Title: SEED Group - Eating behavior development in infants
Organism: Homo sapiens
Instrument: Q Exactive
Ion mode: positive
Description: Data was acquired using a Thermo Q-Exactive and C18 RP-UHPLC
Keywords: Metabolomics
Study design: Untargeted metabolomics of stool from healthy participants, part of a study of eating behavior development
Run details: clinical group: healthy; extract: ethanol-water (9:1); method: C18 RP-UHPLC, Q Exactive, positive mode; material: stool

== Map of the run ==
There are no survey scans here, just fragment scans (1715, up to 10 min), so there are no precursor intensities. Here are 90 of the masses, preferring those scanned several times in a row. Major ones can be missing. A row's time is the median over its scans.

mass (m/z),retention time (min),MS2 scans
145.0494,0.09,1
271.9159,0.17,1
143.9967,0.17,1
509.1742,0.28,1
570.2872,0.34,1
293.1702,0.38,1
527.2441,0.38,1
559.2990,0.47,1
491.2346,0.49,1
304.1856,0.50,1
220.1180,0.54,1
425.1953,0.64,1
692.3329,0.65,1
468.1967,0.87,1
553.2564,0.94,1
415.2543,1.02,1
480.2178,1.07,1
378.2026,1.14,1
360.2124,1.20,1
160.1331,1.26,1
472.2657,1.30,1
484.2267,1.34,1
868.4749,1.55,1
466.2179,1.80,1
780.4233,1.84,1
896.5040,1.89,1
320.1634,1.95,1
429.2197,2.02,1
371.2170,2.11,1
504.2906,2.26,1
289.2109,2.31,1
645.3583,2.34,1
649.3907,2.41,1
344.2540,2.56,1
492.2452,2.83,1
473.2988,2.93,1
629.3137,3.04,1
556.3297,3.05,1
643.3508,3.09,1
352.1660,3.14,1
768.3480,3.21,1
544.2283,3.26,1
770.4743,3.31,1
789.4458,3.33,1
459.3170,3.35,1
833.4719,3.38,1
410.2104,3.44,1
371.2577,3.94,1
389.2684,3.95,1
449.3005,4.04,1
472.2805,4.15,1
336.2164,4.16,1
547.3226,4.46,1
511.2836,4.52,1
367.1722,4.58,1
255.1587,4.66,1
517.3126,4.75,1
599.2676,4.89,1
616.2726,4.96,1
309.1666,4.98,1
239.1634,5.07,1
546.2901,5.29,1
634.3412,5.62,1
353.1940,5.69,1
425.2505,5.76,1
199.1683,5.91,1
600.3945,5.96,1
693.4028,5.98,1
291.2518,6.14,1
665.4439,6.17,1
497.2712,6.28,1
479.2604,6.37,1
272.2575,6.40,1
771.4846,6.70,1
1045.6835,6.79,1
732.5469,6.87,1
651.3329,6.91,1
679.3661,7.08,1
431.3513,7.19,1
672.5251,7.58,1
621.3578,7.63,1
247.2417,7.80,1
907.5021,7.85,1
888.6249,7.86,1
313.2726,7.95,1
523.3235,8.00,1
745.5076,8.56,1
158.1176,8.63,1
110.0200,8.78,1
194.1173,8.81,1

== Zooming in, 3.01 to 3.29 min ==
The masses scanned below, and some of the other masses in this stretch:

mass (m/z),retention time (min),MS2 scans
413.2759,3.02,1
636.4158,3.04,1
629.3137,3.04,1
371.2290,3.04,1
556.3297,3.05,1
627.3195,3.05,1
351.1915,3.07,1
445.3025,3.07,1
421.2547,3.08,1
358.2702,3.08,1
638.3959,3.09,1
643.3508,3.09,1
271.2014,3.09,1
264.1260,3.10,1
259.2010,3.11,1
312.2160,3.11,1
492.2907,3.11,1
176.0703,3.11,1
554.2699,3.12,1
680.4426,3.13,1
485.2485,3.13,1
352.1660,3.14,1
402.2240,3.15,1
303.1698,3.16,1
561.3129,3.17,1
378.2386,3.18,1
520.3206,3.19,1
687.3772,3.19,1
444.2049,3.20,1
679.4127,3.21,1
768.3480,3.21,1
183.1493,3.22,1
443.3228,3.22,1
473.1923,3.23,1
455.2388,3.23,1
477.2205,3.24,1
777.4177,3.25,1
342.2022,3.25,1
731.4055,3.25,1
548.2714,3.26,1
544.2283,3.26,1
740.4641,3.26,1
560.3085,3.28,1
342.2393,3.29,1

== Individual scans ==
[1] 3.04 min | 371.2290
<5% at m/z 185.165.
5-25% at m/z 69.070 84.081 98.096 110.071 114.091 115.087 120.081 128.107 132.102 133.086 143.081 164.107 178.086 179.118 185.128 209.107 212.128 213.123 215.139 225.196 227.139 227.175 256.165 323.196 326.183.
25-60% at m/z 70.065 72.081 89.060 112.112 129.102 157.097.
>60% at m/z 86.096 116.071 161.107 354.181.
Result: Ion C17H31N4O5+, likely [M+H]+ of C17H30N4O5; structure open.
Peak formulas, by exact mass:
  m/z 256.165 C12H22N3O3+
  m/z 227.175 C12H23N2O2+
  m/z 227.139 C11H19N2O3+
  m/z 225.196 C13H25N2O+
  m/z 215.139 C10H19N2O3+
  m/z 213.123 C10H17N2O3+
  m/z 212.128 C11H18NO3+
  m/z 209.107 C14H13N2+
  m/z 185.165 C10H21N2O+
  m/z 185.128 C9H17N2O2+
  m/z 179.118 C10H15N2O+
  m/z 178.086 C10H12NO2+
  m/z 164.107 C10H14NO+
  m/z 161.107 C10H13N2+
  m/z 157.097 C7H13N2O2+
  m/z 143.081 C6H11N2O2+
  m/z 132.102 C6H14NO2+
  m/z 129.102 C6H13N2O+
  m/z 128.107 C7H14NO+
  m/z 120.081 C8H10N+
  m/z 116.071 C5H10NO2+
  m/z 115.087 C5H11N2O+
  m/z 114.091 C6H12NO+
  m/z 112.112 C7H14N+
  m/z 110.071 C5H8N3+
  m/z 98.096 C6H12N+
  m/z 86.096 C5H12N+
  m/z 84.081 C5H10N+
  m/z 72.081 C4H10N+
  m/z 70.065 C4H8N+
  m/z 69.070 C5H9+

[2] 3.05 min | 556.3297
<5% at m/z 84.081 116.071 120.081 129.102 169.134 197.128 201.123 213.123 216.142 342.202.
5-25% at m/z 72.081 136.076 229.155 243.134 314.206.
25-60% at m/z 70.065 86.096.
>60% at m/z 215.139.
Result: Ion C26H46N5O8+, likely [M+H]+ of C26H45N5O8; structure open.
Peak formulas, by exact mass:
  m/z 314.206 C15H28N3O4+
  m/z 243.134 C11H19N2O4+
  m/z 229.155 C11H21N2O3+
  m/z 215.139 C10H19N2O3+
  m/z 213.123 C10H17N2O3+
  m/z 136.076 C8H10NO+
  m/z 116.071 C5H10NO2+
  m/z 86.096 C5H12N+
  m/z 72.081 C4H10N+
  m/z 70.065 C4H8N+

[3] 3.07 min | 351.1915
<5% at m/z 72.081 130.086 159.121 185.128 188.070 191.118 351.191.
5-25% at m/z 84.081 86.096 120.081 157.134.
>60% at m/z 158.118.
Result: Ion C18H27N2O5+, likely [M+H]+ of C18H26N2O5; structure open.
Peak formulas, by exact mass:
  m/z 351.191 C18H27N2O5+ precursor
  m/z 158.118 C8H16NO2+
  m/z 157.134 C8H17N2O+
  m/z 120.081 C8H10N+
  m/z 86.096 C5H12N+
  m/z 84.081 C5H10N+
Structure candidates for C18H26N2O5 [M+H]+, most likely first:
  0.15 CCC(C)C(NC(=O)C(C)O)C(=O)NC(Cc1ccccc1)C(=O)O (in silico)
  0.03 CC(C)CC(NC(=O)C(C)O)C(=O)NC(Cc1ccccc1)C(=O)O (in silico)
  0.82 something else

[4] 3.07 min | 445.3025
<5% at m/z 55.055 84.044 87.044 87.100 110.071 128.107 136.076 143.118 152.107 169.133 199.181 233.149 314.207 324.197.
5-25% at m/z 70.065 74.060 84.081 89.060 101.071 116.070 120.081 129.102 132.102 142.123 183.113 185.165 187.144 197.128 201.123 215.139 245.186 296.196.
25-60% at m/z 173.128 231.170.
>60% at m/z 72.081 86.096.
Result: Ion C21H41N4O6+, likely [M+H]+ of C21H40N4O6; structure open.
Peak formulas, by exact mass:
  m/z 296.196 C15H26N3O3+
  m/z 245.186 C12H25N2O3+
  m/z 231.170 C11H23N2O3+
  m/z 215.139 C10H19N2O3+
  m/z 201.123 C9H17N2O3+
  m/z 197.128 C10H17N2O2+
  m/z 187.144 C9H19N2O2+
  m/z 185.165 C10H21N2O+
  m/z 183.113 C9H15N2O2+
  m/z 173.128 C8H17N2O2+
  m/z 142.123 C8H16NO+
  m/z 132.102 C6H14NO2+
  m/z 129.102 C6H13N2O+
  m/z 120.081 C8H10N+
  m/z 116.070 C5H10NO2+
  m/z 101.071 C4H9N2O+
  m/z 87.044 C4H7O2+
  m/z 86.096 C5H12N+
  m/z 84.081 C5H10N+
  m/z 74.060 C3H8NO+
  m/z 72.081 C4H10N+
  m/z 70.065 C4H8N+

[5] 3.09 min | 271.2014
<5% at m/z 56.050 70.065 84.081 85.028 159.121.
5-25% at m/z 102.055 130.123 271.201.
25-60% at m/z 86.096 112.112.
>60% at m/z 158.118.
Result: Ion C14H27N2O3+, likely [M+H]+ of C14H26N2O3; structure open. Class: Carboxylic acids and derivatives.
Peak formulas, by exact mass:
  m/z 271.201 C14H27N2O3+ precursor
  m/z 158.118 C8H16NO2+
  m/z 130.123 C7H16NO+
  m/z 112.112 C7H14N+
  m/z 102.055 C4H8NO2+
  m/z 86.096 C5H12N+
Structure candidates for C14H26N2O3 [M+H]+, most likely first:
  0.45 CC(C)CC(NC(C)C(=O)NC1CCCC1)C(=O)O
  0.19 CC(C)CC(NC(C)C(=O)N1CCCCC1)C(=O)O
  0.36 something else

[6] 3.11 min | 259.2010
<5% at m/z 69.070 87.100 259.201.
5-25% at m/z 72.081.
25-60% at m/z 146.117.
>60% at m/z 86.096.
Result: Ion C13H27N2O3+, likely [M+H]+ of C13H26N2O3; structure open. Class: Carboxylic acids and derivatives.
Peak formulas, by exact mass:
  m/z 259.201 C13H27N2O3+ precursor
  m/z 146.117 C7H16NO2+
  m/z 86.096 C5H12N+
  m/z 72.081 C4H10N+
  m/z 69.070 C5H9+
Structure candidates for C13H26N2O3 [M+H]+, most likely first:
  0.17 CCOC(=O)C(NC(=O)C(N)C(C)CC)C(C)C (in silico)
  0.83 something else

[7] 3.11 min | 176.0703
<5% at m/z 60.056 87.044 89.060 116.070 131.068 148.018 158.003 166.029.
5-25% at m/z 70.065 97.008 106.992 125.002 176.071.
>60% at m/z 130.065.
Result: Ion C10H10NO2+, likely [M+H]+ of C10H9NO2; structure open.
Peak formulas, by exact mass:
  m/z 176.071 C10H10NO2+ precursor
  m/z 130.065 C9H8N+ (CH2O2 lost)
Structure candidates for C10H9NO2 [M+H]+, most likely first:
  0.49 Indole-3-acetic acid, O=C(O)Cc1c[nH]c2ccccc12
  0.51 something else

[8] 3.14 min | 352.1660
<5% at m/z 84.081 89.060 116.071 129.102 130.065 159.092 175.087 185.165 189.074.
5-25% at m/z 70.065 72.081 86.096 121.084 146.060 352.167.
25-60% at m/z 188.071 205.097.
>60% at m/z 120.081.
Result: C20H21N3O3, seen as [M+H]+. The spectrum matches H-phe-trp-oh, NC(Cc1ccccc1)C(=O)NC(Cc1c[nH]c2ccccc12)C(=O)O (MSI level 2). Regioisomers cannot be ruled out by MS2.
Peak formulas, by exact mass:
  m/z 352.167 C20H22N3O3+ precursor
  m/z 205.097 C11H13N2O2+
  m/z 188.071 C11H10NO2+
  m/z 175.087 C10H11N2O+
  m/z 159.092 C10H11N2+ tryptophan immonium
  m/z 146.060 C9H8NO+
  m/z 130.065 C9H8N+ indolylmethyl (quinolinium)
  m/z 129.102 C6H13N2O+
  m/z 120.081 C8H10N+ phenylalanine immonium
  m/z 116.071 C5H10NO2+
  m/z 86.096 C5H12N+
  m/z 84.081 C5H10N+
  m/z 72.081 C4H10N+
  m/z 70.065 C4H8N+

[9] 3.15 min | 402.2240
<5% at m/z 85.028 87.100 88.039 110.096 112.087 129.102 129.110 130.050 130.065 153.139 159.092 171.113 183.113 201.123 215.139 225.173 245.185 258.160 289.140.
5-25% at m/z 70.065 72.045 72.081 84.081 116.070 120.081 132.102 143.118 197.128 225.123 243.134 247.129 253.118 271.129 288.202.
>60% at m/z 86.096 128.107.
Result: Ion formula probably C18H32N3O7+.
Peak formulas, by exact mass:
  m/z 271.129 C12H19N2O5+
  m/z 253.118 C12H17N2O4+
  m/z 247.129 C10H19N2O5+
  m/z 243.134 C11H19N2O4+
  m/z 225.123 C11H17N2O3+
  m/z 201.123 C9H17N2O3+
  m/z 197.128 C10H17N2O2+
  m/z 143.118 C7H15N2O+
  m/z 132.102 C6H14NO2+
  m/z 130.050 C5H8NO3+
  m/z 129.102 C6H13N2O+
  m/z 128.107 C7H14NO+
  m/z 120.081 C8H10N+
  m/z 116.070 C5H10NO2+
  m/z 86.096 C5H12N+
  m/z 84.081 C5H10N+
  m/z 72.081 C4H10N+
  m/z 72.045 C3H6NO+
  m/z 70.065 C4H8N+

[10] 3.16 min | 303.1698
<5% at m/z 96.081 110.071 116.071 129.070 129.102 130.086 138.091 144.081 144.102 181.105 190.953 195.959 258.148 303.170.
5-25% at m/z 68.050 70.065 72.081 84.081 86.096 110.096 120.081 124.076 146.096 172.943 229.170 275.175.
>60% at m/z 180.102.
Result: Ion formula probably C17H23N2O3+.
Peak formulas, by exact mass:
  m/z 303.170 C17H23N2O3+ precursor
  m/z 275.175 C16H23N2O2+ (CO lost)
  m/z 229.170 C15H21N2+ (C2H2O3 lost)
  m/z 180.102 C10H14NO2+
  m/z 146.096 C10H12N+
  m/z 138.091 C8H12NO+
  m/z 129.070 C10H9+
  m/z 124.076 C7H10NO+
  m/z 120.081 C8H10N+
  m/z 110.096 C7H12N+
  m/z 86.096 C5H12N+
  m/z 84.081 C5H10N+
  m/z 72.081 C4H10N+
  m/z 70.065 C4H8N+
  m/z 68.050 C4H6N+

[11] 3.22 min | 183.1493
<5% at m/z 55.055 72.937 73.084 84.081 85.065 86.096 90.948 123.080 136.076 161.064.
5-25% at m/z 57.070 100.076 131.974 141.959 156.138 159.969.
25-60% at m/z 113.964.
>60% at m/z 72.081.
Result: Ion C10H19N2O+, likely [M+H]+ of C10H18N2O; structure open.
Peak formulas, by exact mass:
  m/z 156.138 C9H18NO+ (HCN lost)
  m/z 100.076 C5H10NO+ (C5H9N lost)
  m/z 72.081 C4H10N+
  m/z 57.070 C4H9+

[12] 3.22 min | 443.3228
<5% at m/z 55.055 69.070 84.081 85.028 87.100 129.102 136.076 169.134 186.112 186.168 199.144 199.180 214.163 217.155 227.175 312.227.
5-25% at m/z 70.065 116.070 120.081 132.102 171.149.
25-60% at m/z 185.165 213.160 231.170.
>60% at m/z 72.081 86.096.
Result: Ion C22H43N4O5+, likely [M+H]+ of C22H42N4O5; structure open. Class: Polypeptides.
Peak formulas, by exact mass:
  m/z 312.227 C16H30N3O3+
  m/z 231.170 C11H23N2O3+
  m/z 213.160 C11H21N2O2+
  m/z 199.180 C11H23N2O+
  m/z 199.144 C10H19N2O2+
  m/z 185.165 C10H21N2O+
  m/z 171.149 C9H19N2O+
  m/z 132.102 C6H14NO2+
  m/z 120.081 C8H10N+
  m/z 116.070 C5H10NO2+
  m/z 86.096 C5H12N+
  m/z 84.081 C5H10N+
  m/z 72.081 C4H10N+
  m/z 70.065 C4H8N+

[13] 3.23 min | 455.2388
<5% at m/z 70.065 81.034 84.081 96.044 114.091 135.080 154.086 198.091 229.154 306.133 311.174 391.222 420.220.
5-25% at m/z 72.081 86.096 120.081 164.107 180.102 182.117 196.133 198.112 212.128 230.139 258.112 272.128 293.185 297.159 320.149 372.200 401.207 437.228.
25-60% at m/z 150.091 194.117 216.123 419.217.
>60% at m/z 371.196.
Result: Ion C22H35N2O8+, likely [M+H]+ of C22H34N2O8; structure open.
Peak formulas, by exact mass:
  m/z 437.228 C22H33N2O7+ (H2O lost)
  m/z 419.217 C22H31N2O6+ (2 H2O lost)
  m/z 401.207 C22H29N2O5+ (3 H2O lost)
  m/z 371.196 C21H27N2O4+
  m/z 320.149 C17H22NO5+
  m/z 306.133 C16H20NO5+
  m/z 293.185 C16H25N2O3+
  m/z 230.139 C11H20NO4+
  m/z 216.123 C10H18NO4+
  m/z 212.128 C11H18NO3+
  m/z 198.112 C10H16NO3+
  m/z 198.091 C13H12NO+
  m/z 196.133 C11H18NO2+
  m/z 194.117 C11H16NO2+
  m/z 182.117 C10H16NO2+
  m/z 180.102 C10H14NO2+
  m/z 164.107 C10H14NO+
  m/z 150.091 C9H12NO+
  m/z 120.081 C8H10N+
  m/z 86.096 C5H12N+
  m/z 72.081 C4H10N+

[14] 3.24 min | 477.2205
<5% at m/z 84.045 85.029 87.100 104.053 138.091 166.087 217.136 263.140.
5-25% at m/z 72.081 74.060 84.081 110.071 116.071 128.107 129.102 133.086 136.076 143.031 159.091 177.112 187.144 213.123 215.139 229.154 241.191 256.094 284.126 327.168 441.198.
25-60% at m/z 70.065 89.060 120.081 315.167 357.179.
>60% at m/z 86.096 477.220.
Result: Comes out with scan 13, and the two masses fit one molecule, C22H34N2O8, as [M+H]+ there and [M+Na]+ here. So this ion is probably C22H34N2NaO8+.
Peak formulas, by exact mass:
  m/z 477.220 C22H34N2NaO8+ precursor
  m/z 357.179 C18H26N2NaO4+
  m/z 327.168 C17H24N2NaO3+
  m/z 315.167 C16H24N2NaO3+
  m/z 284.126 C15H19NNaO3+
  m/z 256.094 C13H15NNaO3+
  m/z 241.191 C13H25N2O2+
  m/z 229.154 C11H21N2O3+
  m/z 215.139 C10H19N2O3+
  m/z 213.123 C10H17N2O3+
  m/z 187.144 C9H19N2O2+
  m/z 177.112 C8H17O4+
  m/z 166.087 C9H12NO2+
  m/z 159.091 C10H11N2+
  m/z 143.031 C4H8NaO4+
  m/z 138.091 C8H12NO+
  m/z 136.076 C8H10NO+
  m/z 133.086 C6H13O3+
  m/z 129.102 C6H13N2O+
  m/z 128.107 C7H14NO+
  m/z 120.081 C8H10N+
  m/z 116.071 C5H10NO2+
  m/z 89.060 C4H9O2+
  m/z 86.096 C5H12N+
  m/z 85.029 C4H5O2+
  m/z 84.081 C5H10N+
  m/z 84.045 C4H6NO+
  m/z 74.060 C3H8NO+
  m/z 72.081 C4H10N+
  m/z 70.065 C4H8N+

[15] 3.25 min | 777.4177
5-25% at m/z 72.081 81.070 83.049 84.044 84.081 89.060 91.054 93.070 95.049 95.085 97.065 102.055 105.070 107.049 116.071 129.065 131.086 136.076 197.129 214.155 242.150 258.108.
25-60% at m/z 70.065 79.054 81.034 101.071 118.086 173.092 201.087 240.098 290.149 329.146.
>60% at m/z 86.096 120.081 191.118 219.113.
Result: Ion C36H57N8O11+, likely [M+H]+ of C36H56N8O11; structure open.
Peak formulas, by exact mass:
  m/z 290.149 C15H20N3O3+
  m/z 258.108 C10H16N3O5+
  m/z 242.150 C11H20N3O3+
  m/z 240.098 C10H14N3O4+
  m/z 219.113 C12H15N2O2+
  m/z 214.155 C10H20N3O2+
  m/z 201.087 C8H13N2O4+
  m/z 197.129 C10H17N2O2+
  m/z 191.118 C11H15N2O+
  m/z 173.092 C7H13N2O3+
  m/z 136.076 C8H10NO+
  m/z 131.086 C10H11+
  m/z 129.065 C5H9N2O2+
  m/z 120.081 C8H10N+
  m/z 118.086 C5H12NO2+
  m/z 116.071 C5H10NO2+
  m/z 107.049 C7H7O+
  m/z 105.070 C8H9+
  m/z 102.055 C4H8NO2+
  m/z 101.071 C4H9N2O+
  m/z 97.065 C6H9O+
  m/z 95.085 C7H11+
  m/z 95.049 C6H7O+
  m/z 93.070 C7H9+
  m/z 91.054 C7H7+
  m/z 89.060 C4H9O2+
  m/z 86.096 C5H12N+
  m/z 84.081 C5H10N+
  m/z 84.044 C4H6NO+
  m/z 83.049 C5H7O+
  m/z 81.070 C6H9+
  m/z 81.034 C5H5O+
  m/z 79.054 C6H7+
  m/z 72.081 C4H10N+
  m/z 70.065 C4H8N+

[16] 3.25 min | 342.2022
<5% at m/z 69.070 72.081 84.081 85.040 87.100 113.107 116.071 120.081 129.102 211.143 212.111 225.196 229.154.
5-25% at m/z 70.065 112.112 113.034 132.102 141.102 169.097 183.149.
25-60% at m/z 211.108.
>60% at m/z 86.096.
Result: Ion formula probably C16H28N3O5+.
Peak formulas, by exact mass:
  m/z 211.108 C10H15N2O3+
  m/z 183.149 C10H19N2O+
  m/z 169.097 C8H13N2O2+
  m/z 141.102 C7H13N2O+
  m/z 132.102 C6H14NO2+
  m/z 113.034 C4H5N2O2+
  m/z 112.112 C7H14N+
  m/z 86.096 C5H12N+
  m/z 84.081 C5H10N+
  m/z 70.065 C4H8N+

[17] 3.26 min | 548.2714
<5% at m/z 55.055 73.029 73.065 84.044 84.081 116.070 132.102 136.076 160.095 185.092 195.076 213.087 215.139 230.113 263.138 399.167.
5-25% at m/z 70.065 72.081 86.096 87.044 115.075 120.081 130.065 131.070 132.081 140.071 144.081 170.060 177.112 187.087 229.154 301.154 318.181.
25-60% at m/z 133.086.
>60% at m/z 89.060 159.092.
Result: Low-mass fragments fit 159.092 C10H11N2+, 144.081 C10H10N+, 140.071 C7H10NO2+, 133.086 C6H13O3+, 132.081 C9H10N+, 130.065 C9H8N+, 120.081 C8H10N+, 115.075 C6H11O2+, 89.060 C4H9O2+, 87.044 C4H7O2+, 86.096 C5H12N+, 72.081 C4H10N+, 70.065 C4H8N+. Often a marker: 159.092 (tryptophan immonium), 133.086 (polyethylene glycol unit), 89.060 (polyethylene glycol unit); isomers are possible. Tentative formulas, best first: C26H38N5O8+, score 0.10. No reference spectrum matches.

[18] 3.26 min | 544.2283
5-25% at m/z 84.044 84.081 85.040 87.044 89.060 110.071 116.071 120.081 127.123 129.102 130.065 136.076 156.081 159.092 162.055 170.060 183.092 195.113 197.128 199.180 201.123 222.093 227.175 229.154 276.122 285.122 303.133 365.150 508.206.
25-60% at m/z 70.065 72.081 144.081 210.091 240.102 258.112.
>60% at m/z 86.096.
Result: Low-mass fragments fit 159.092 C10H11N2+, 156.081 C11H10N+, 144.081 C10H10N+, 136.076 C8H10NO+, 130.065 C9H8N+, 127.123 C7H15N2+, 120.081 C8H10N+, 116.071 C5H10NO2+, 110.071 C5H8N3+, 89.060 C4H9O2+, 87.044 C4H7O2+, 86.096 C5H12N+, 85.040 C3H5N2O+, 84.081 C5H10N+, 84.044 C4H6NO+, 72.081 C4H10N+, 70.065 C4H8N+. Often a marker: 130.065 (indole methylene), 120.081 (phenylalanine immonium), 89.060 (polyethylene glycol unit); isomers are possible. Tentative formulas, best first: C27H34N3O9+, score 0.21. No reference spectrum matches.

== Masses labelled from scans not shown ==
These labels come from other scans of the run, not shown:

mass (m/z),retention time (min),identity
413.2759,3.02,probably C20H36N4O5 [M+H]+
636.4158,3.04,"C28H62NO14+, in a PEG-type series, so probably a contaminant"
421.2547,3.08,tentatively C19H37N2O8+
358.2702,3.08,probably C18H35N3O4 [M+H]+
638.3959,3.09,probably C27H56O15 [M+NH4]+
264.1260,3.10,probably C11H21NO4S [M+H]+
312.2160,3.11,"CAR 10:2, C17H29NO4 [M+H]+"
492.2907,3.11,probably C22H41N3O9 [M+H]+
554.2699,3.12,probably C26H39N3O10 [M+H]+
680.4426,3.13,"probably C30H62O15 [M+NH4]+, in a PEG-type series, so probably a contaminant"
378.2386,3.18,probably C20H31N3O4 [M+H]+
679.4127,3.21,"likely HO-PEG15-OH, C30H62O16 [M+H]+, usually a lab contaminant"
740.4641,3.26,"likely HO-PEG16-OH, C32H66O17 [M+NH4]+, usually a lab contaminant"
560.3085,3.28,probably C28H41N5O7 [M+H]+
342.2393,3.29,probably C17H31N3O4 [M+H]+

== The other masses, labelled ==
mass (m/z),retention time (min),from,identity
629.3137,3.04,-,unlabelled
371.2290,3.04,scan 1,probably C17H30N4O5 [M+H]+
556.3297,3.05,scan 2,probably C26H45N5O8 [M+H]+
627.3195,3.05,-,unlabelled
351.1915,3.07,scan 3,probably C18H26N2O5 [M+H]+
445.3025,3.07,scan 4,probably C21H40N4O6 [M+H]+
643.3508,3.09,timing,probably [M+Na]+ of the molecule that gives 638.3959 (C27H56O15)
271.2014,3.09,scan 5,probably C14H26N2O3 [M+H]+
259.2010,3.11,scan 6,probably C13H26N2O3 [M+H]+
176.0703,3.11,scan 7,probably C10H9NO2 [M+H]+
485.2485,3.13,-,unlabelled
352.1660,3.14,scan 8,"putatively H-phe-trp-oh, C20H21N3O3 [M+H]+"
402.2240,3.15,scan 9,tentatively C18H32N3O7+
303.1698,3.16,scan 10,tentatively C17H23N2O3+
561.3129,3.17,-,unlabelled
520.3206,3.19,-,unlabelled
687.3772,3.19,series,"likely an ethoxylated polymer, in a series 44.026 Da apart in neutral mass"
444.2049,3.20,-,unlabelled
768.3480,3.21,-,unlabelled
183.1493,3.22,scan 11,probably C10H18N2O [M+H]+
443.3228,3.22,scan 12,probably C22H42N4O5 [M+H]+
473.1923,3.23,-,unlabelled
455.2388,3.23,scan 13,probably C22H34N2O8 [M+H]+
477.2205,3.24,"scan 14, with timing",probably [M+Na]+ of the molecule that gives 455.2388 (C22H34N2O8)
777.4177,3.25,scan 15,probably C36H56N8O11 [M+H]+
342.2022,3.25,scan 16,tentatively C16H28N3O5+
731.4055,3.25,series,"likely an ethoxylated polymer, in a series 44.026 Da apart in neutral mass"
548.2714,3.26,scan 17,unlabelled
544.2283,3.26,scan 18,unlabelled

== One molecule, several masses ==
- At 3.09 min, 2 masses probably come from one molecule, C27H56O15: 638.3959 [M+NH4]+ and 643.3508 [M+Na]+.
- At 3.23 min, 2 masses probably come from one molecule, C22H34N2O8: 455.2388 [M+H]+ and 477.2205 [M+Na]+.